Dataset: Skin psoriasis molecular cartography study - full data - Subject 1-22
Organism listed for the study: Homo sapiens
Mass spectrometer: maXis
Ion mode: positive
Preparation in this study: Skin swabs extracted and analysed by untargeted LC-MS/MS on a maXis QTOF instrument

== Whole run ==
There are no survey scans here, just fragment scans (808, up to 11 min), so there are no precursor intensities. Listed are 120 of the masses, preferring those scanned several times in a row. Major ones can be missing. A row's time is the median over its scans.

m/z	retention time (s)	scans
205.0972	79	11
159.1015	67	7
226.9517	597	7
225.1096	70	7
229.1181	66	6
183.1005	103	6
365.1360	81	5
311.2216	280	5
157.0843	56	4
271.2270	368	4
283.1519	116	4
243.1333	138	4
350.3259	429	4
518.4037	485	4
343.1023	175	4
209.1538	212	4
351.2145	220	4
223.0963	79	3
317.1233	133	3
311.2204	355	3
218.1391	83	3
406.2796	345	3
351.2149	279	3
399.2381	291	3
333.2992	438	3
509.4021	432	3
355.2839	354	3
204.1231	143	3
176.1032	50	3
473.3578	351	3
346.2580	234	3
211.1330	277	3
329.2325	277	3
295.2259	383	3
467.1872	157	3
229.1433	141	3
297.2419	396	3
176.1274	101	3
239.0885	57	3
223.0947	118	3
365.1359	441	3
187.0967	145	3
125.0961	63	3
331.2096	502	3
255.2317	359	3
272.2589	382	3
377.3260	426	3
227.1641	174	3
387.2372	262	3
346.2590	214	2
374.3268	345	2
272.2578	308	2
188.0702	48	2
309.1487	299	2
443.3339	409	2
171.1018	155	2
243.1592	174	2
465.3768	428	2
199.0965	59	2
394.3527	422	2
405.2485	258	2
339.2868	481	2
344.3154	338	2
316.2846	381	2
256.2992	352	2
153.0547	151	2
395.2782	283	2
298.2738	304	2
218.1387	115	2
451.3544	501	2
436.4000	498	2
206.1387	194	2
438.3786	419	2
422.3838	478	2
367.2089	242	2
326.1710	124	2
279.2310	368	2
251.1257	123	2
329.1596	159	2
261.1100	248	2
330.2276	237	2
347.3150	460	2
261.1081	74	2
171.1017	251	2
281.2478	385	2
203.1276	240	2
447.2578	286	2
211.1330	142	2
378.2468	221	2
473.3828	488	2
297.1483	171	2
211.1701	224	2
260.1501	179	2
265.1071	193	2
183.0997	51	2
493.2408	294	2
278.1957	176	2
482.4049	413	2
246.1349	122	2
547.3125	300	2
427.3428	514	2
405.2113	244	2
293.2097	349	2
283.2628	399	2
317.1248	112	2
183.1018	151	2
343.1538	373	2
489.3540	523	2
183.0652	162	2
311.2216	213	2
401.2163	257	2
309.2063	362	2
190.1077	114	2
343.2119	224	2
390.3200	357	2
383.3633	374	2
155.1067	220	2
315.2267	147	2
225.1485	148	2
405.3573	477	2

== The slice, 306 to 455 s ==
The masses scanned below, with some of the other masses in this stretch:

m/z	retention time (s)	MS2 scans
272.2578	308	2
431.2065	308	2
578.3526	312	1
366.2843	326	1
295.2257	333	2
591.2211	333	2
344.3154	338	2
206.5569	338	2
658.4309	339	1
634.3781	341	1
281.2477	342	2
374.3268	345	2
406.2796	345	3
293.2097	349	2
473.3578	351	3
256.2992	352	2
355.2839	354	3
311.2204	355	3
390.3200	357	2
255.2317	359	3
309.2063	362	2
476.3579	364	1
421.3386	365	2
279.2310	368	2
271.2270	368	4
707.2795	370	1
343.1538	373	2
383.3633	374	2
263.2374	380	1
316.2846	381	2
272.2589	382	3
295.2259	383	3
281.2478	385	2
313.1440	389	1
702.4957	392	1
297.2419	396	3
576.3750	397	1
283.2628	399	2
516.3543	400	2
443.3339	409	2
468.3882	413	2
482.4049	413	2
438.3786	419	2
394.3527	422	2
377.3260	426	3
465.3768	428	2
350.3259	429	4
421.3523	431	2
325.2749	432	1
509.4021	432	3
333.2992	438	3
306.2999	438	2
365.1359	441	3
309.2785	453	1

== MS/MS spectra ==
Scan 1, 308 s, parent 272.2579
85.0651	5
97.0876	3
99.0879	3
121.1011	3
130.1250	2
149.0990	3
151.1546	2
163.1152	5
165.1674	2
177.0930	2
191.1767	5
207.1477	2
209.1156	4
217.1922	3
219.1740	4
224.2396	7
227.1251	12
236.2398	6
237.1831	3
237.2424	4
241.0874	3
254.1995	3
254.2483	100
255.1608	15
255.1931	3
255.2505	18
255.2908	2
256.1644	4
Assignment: Likely formula C16H33NO2 ([M+H]+, ion C16H34NO2+). Confidence 0.84.
Assigned peaks: m/z 85.0651 C5H9O+; m/z 254.2483 C16H32NO+ (loss of H2O)

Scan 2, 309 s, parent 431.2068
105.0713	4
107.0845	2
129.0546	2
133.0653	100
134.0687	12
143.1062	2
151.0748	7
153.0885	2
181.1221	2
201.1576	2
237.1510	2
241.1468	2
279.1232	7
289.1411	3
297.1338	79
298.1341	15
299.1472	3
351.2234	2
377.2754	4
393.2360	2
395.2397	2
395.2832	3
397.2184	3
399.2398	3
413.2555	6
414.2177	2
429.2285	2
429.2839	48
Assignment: Tentative composition C24H31O7+. Confidence 0.67.
Assigned peaks: m/z 133.0653 C9H9O+; m/z 151.0748 C9H11O2+; m/z 279.1232 C15H19O5+; m/z 297.1338 C15H21O6+

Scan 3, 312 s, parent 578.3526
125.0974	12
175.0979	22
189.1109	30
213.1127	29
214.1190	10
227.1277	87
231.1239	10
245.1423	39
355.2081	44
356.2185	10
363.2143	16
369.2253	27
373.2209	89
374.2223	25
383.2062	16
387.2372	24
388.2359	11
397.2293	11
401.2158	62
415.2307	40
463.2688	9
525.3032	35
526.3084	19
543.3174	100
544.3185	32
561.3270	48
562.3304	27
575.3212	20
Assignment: Composition C28H52NO11+; not identified further. Confidence 0.93.
Assigned peaks: m/z 175.0979 C11H13NO+•; m/z 189.1109 C9H17O4+; m/z 213.1127 C11H17O4+; m/z 227.1277 C12H19O4+; m/z 231.1239 C11H19O5+; m/z 245.1423 C15H19NO2+•; m/z 369.2253 C20H33O6+; m/z 373.2209 C19H33O7+; m/z 387.2372 C20H35O7+; m/z 401.2158 C20H33O8+; m/z 415.2307 C21H35O8+; m/z 463.2688 C26H39O7+; m/z 525.3032 C28H45O9+ (loss of 2 H2O + NH3); m/z 543.3174 C28H47O10+ (loss of H2O + NH3); m/z 561.3270 C28H49O11+ (loss of NH3); m/z 562.3304 C28H50O11+•

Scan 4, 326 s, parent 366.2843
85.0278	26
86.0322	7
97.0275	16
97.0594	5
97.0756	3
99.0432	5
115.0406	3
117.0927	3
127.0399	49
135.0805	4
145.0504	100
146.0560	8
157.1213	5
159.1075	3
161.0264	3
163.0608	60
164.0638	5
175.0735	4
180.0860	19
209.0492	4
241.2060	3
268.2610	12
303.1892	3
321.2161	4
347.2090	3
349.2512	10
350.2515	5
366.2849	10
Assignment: Likely formula C18H36O6 ([M+NH4]+, ion C18H40NO6+). Confidence 0.96. Class: Fatty Acyls.
Assigned peaks: m/z 85.0278 C4H5O2+; m/z 97.0275 C5H5O2+; m/z 99.0432 C5H7O2+; m/z 127.0399 C6H7O3+; m/z 135.0805 C9H11O+; m/z 145.0504 C6H9O4+; m/z 157.1213 C9H17O2+; m/z 163.0608 C6H11O5+; m/z 180.0860 C6H14NO5+; m/z 350.2515 C17H36NO6+ (loss of CH4); m/z 366.2849 C18H40NO6+ precursor
Chance of each structure for C18H36O6 [M+NH4]+: Lauryl glucoside, CCCCCCCCCCCCOC1OC(CO)C(O)C(O)C1O (38%); 2-dodecan-4-yloxy-6-(hydroxymethyl)oxane-3,4,5-triol, CCCCCCCCC(CCC)OC1OC(CO)C(O)C(O)C1O (4%); none of these (58%)

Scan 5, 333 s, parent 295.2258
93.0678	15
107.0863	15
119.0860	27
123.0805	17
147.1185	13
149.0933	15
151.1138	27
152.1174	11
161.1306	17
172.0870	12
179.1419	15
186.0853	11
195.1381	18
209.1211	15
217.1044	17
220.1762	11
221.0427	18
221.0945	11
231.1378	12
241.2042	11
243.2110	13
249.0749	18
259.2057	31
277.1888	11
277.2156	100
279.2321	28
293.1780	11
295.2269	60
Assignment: Composition C18H31O3+; not identified further.

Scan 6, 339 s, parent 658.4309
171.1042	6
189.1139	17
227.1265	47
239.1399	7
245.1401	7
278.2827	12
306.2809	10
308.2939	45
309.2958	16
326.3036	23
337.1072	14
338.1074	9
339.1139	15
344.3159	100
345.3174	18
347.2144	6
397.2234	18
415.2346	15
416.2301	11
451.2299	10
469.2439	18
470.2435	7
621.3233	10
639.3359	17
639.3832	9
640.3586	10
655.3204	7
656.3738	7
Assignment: Formula candidates: C38H60NO8+ 0.22. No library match.

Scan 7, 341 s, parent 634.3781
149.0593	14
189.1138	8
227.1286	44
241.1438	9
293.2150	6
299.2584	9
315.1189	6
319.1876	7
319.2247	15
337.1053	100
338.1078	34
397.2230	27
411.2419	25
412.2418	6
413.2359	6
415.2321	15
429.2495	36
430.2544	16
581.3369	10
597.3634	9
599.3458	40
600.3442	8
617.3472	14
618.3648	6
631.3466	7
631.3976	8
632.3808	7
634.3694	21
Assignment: Composition C31H56NO12+; not identified further. Confidence 0.91.
Assigned peaks: m/z 149.0593 C9H9O2+; m/z 227.1286 C12H19O4+; m/z 241.1438 C13H21O4+; m/z 299.2584 C18H35O3+; m/z 315.1189 C25H15+; m/z 319.2247 C20H31O3+; m/z 337.1053 C20H17O5+; m/z 397.2230 C21H33O7+; m/z 413.2359 C18H37O10+; m/z 415.2321 C21H35O8+; m/z 429.2495 C22H37O8+; m/z 599.3458 C31H51O11+ (loss of H2O + NH3)

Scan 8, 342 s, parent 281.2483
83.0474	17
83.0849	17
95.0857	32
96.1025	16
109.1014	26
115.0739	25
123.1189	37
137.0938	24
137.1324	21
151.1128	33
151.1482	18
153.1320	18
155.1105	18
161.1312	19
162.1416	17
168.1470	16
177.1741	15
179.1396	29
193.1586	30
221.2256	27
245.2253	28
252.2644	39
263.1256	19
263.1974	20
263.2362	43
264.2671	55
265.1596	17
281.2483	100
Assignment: Tentative composition C18H33O2+.

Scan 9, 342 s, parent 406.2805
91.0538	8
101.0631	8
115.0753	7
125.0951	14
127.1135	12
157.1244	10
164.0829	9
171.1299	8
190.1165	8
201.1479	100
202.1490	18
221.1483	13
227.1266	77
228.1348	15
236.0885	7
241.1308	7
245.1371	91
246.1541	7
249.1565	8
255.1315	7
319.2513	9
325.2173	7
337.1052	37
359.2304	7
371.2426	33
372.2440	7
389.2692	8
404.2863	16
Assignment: Tentative composition C20H40NO7+.
Assigned peaks: m/z 91.0538 C7H7+; m/z 115.0753 C6H11O2+; m/z 125.0951 C8H13O+; m/z 201.1479 C11H21O3+; m/z 245.1371 C12H21O5+; m/z 371.2426 C20H35O6+ (loss of H2O + NH3)

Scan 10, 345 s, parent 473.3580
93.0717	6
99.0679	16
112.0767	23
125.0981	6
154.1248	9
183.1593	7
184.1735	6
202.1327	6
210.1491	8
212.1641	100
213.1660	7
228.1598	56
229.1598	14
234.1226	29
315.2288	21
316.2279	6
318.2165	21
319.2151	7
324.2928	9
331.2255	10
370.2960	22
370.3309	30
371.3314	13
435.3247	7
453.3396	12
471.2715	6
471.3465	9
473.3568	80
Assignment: Small ions: 112.0767 C6H10NO+. Formula candidates: C25H49N2O6+ 0.25. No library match.

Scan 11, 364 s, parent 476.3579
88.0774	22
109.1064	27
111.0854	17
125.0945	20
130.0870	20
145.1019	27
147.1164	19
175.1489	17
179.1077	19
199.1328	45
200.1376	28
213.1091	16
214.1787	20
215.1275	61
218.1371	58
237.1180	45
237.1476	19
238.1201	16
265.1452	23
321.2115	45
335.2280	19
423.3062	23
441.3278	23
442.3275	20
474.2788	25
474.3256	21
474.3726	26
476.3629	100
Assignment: Small ions: 147.1164 C11H15+, 145.1019 C11H13+, 130.0870 C6H12NO2+. Formula: undetermined. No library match.

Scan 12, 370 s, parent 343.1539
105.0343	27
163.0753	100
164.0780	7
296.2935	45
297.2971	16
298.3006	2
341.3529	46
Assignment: Di(propylene glycol) dibenzoate, CC(COCC(C)OC(=O)c1ccccc1)OC(=O)c1ccccc1 or a close isomer (C20H22O5, [M+H]+). Confidence 0.92. Class: Benzene and substituted derivatives.
Assigned peaks: m/z 105.0343 C7H5O+; m/z 163.0753 C10H11O2+
Chance of each structure for C20H22O5 [M+H]+: Di(propylene glycol) dibenzoate, CC(COCC(C)OC(=O)c1ccccc1)OC(=O)c1ccccc1 (44%); 2-(2-benzoyloxypropoxy)propyl benzoate, CC(COC(=O)c1ccccc1)OCC(C)OC(=O)c1ccccc1 (17%); 2-(1-benzoyloxypropan-2-yloxy)propyl benzoate, CC(COC(=O)c1ccccc1)OC(C)COC(=O)c1ccccc1 (10%); 3-(3-benzoyloxypropoxy)propyl benzoate, O=C(OCCCOCCCOC(=O)c1ccccc1)c1ccccc1 (7%); none of these (22%)

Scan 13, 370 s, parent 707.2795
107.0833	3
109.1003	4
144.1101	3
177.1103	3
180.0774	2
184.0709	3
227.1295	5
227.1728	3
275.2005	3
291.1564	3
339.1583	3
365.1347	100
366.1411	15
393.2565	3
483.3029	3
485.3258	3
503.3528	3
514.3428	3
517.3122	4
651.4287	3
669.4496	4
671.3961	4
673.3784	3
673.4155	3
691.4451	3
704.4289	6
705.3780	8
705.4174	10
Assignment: Comes out with scan 12, and together they fit one molecule, C20H22O5, as [M+H]+ there and [2M+Na]+ here. [2M+Na]+ of C20H22O5; probably Di(propylene glycol) dibenzoate, CC(COCC(C)OC(=O)c1ccccc1)OC(=O)c1ccccc1 or a near isomer. Confidence 0.84. Class: Benzene and substituted derivatives. Another ion of the same compound would help confirm this.
Assigned peaks: m/z 109.1003 C8H13+

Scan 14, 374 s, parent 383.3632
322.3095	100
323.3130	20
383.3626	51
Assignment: Likely formula C23H46N2O2 ([M+H]+, ion C23H47N2O2+). Confidence 0.97.
Assigned peaks: m/z 322.3095 C21H40NO+ (loss of C2H7NO); m/z 383.3626 C23H47N2O2+ precursor
Chance of each structure for C23H46N2O2 [M+H]+: CCCCCCCCC=CCCCCCCCC(=O)NCCC[N+](C)(C)[O-] (34%); none of these (66%)

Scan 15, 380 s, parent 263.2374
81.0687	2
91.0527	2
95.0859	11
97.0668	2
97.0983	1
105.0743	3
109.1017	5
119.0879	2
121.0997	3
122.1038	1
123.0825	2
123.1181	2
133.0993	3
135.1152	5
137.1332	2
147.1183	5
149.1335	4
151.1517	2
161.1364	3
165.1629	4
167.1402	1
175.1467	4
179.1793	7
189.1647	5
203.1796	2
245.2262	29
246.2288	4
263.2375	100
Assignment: Composition C18H31O+; not identified further. Confidence 1.00.
Assigned peaks: m/z 81.0687 C6H9+; m/z 95.0859 C7H11+; m/z 109.1017 C8H13+; m/z 137.1332 C10H17+; m/z 149.1335 C11H17+; m/z 165.1629 C12H21+ (loss of C6H10O); m/z 175.1467 C13H19+ (loss of C5H12O); m/z 179.1793 C13H23+ (loss of C5H8O); m/z 189.1647 C14H21+ (loss of C4H10O); m/z 203.1796 C15H23+ (loss of C3H8O); m/z 245.2262 C18H29+ (loss of H2O); m/z 263.2375 C18H31O+ precursor

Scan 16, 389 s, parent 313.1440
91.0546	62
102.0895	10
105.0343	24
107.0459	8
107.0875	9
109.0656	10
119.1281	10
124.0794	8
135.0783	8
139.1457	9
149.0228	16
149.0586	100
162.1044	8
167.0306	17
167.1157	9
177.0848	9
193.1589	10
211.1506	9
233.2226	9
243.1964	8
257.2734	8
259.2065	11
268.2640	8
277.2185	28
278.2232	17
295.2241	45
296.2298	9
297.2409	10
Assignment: Likely formula C19H20O4 ([M+H]+, ion C19H21O4+). Confidence 0.90.
Assigned peaks: m/z 91.0546 C7H7+; m/z 105.0343 C7H5O+; m/z 109.0656 C7H9O+; m/z 149.0228 C8H5O3+; m/z 149.0586 C9H9O2+

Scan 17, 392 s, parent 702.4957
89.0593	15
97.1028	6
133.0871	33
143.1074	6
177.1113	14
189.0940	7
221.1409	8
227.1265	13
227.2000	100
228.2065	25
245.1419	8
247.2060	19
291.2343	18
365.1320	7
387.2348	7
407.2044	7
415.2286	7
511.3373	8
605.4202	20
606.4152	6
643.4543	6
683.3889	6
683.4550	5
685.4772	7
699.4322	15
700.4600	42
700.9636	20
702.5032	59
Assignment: Small ions: 143.1074 C8H15O2+, 89.0593 C4H9O2+. Formula: undetermined. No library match.

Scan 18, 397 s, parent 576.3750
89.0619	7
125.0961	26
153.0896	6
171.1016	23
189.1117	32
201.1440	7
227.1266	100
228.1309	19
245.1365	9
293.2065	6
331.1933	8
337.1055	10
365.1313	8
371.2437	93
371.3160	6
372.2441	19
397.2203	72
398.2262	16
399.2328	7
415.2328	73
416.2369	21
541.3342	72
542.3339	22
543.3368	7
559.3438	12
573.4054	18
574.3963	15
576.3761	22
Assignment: Composition C29H54NO10+; not identified further. Confidence 0.94. Class: Glycerolipids.
Assigned peaks: m/z 125.0961 C8H13O+; m/z 171.1016 C9H15O3+; m/z 189.1117 C9H17O4+; m/z 227.1266 C12H19O4+; m/z 245.1365 C12H21O5+; m/z 371.2437 C20H35O6+; m/z 371.3160 C22H43O4+; m/z 415.2328 C21H35O8+; m/z 541.3342 C29H49O9+ (loss of H2O + NH3); m/z 542.3339 C28H48NO9+; m/z 559.3438 C29H51O10+ (loss of NH3); m/z 576.3761 C29H54NO10+ precursor

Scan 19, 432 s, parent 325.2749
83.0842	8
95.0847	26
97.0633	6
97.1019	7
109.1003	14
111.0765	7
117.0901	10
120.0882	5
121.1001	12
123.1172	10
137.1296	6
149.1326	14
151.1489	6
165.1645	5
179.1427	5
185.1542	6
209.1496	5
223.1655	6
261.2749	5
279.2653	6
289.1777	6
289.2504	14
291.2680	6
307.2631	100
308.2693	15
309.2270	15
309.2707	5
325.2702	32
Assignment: Composition C20H37O3+; not identified further. Confidence 0.91.
Assigned peaks: m/z 95.0847 C7H11+; m/z 97.1019 C7H13+; m/z 109.1003 C8H13+; m/z 117.0901 C6H13O2+; m/z 121.1001 C9H13+; m/z 123.1172 C9H15+; m/z 149.1326 C11H17+; m/z 151.1489 C11H19+; m/z 165.1645 C12H21+; m/z 179.1427 C12H19O+; m/z 185.1542 C11H21O2+; m/z 289.2504 C20H33O+ (loss of 2 H2O); m/z 307.2631 C20H35O2+ (loss of H2O); m/z 325.2702 C20H37O3+ precursor

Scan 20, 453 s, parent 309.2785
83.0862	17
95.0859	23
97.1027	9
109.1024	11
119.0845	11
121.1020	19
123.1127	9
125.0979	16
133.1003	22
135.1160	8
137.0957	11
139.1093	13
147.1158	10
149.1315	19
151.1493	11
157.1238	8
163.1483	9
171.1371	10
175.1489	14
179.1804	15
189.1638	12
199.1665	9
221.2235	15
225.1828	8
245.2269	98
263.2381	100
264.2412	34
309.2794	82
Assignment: Likely formula C20H36O2 ([M+H]+, ion C20H37O2+). Confidence 0.95. Class: Fatty Acyls.
Assigned peaks: m/z 83.0862 C6H11+; m/z 95.0859 C7H11+; m/z 119.0845 C9H11+; m/z 121.1020 C9H13+; m/z 133.1003 C10H13+; m/z 135.1160 C10H15+; m/z 137.0957 C9H13O+; m/z 147.1158 C11H15+; m/z 149.1315 C11H17+; m/z 163.1483 C12H19+; m/z 171.1371 C10H19O2+; m/z 179.1804 C13H23+; m/z 245.2269 C18H29+; m/z 263.2381 C18H31O+ (loss of C2H6O); m/z 309.2794 C20H37O2+ precursor

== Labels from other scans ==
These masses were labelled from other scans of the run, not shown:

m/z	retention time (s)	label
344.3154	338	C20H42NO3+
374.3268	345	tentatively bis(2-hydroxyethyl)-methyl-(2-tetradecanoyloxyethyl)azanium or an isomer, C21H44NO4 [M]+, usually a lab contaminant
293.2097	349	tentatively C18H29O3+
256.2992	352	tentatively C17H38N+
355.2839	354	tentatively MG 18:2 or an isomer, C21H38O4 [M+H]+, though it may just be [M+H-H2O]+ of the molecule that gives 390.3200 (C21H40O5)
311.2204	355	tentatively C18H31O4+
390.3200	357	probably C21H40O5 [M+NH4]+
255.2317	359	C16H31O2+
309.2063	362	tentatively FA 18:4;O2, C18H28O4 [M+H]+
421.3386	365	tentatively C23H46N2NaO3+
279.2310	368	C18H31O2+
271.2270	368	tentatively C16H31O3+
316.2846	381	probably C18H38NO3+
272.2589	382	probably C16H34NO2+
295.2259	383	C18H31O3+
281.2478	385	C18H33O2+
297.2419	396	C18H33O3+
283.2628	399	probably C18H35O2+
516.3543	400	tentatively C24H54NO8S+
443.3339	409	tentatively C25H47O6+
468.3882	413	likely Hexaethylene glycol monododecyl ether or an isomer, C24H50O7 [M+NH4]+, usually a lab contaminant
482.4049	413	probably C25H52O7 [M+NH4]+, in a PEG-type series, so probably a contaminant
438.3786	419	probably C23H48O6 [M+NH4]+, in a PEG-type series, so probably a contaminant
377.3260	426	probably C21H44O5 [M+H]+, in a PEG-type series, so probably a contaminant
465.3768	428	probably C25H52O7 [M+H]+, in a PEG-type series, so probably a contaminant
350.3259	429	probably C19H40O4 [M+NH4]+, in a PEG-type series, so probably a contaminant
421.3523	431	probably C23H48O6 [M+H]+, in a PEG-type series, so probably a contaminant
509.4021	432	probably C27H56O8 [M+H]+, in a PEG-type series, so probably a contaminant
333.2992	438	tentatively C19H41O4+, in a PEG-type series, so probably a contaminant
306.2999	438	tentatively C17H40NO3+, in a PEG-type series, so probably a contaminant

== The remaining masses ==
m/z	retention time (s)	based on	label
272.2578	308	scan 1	probably C16H33NO2 [M+H]+
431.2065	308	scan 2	tentatively C24H31O7+
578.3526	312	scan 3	C28H52NO11+
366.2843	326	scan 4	probably C18H36O6 [M+NH4]+
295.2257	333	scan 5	probably C18H31O3+
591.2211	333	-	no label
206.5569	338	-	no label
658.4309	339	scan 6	no label
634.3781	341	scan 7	C31H56NO12+
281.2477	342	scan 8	tentatively C18H33O2+
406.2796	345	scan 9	tentatively C20H40NO7+
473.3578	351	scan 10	no label
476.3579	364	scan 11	no label
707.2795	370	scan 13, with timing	probably [2M+Na]+ of the molecule that gives 343.1538 (Di(propylene glycol) dibenzoate or an isomer), usually a lab contaminant
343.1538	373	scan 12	Di(propylene glycol) dibenzoate or an isomer, C20H22O5 [M+H]+, usually a lab contaminant
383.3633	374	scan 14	probably C23H46N2O2 [M+H]+
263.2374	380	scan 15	C18H31O+
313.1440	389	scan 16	probably C19H20O4 [M+H]+
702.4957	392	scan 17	no label
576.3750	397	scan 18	C29H54NO10+
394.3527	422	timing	probably [M+NH4]+ of the molecule that gives 377.3260 (C21H44O5), in a PEG-type series, so probably a contaminant
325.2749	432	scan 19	C20H37O3+
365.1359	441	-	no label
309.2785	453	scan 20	probably C20H36O2 [M+H]+

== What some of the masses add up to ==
- At 373 s, 2 masses probably come from one molecule, Di(propylene glycol) dibenzoate or an isomer (C20H22O5), usually a lab contaminant: 343.1538 [M+H]+ and 707.2795 [2M+Na]+.
- At 426 s, 2 masses probably come from one molecule, C21H44O5, in a PEG-type series, so probably a contaminant: 377.3260 [M+H]+ and 394.3527 [M+NH4]+.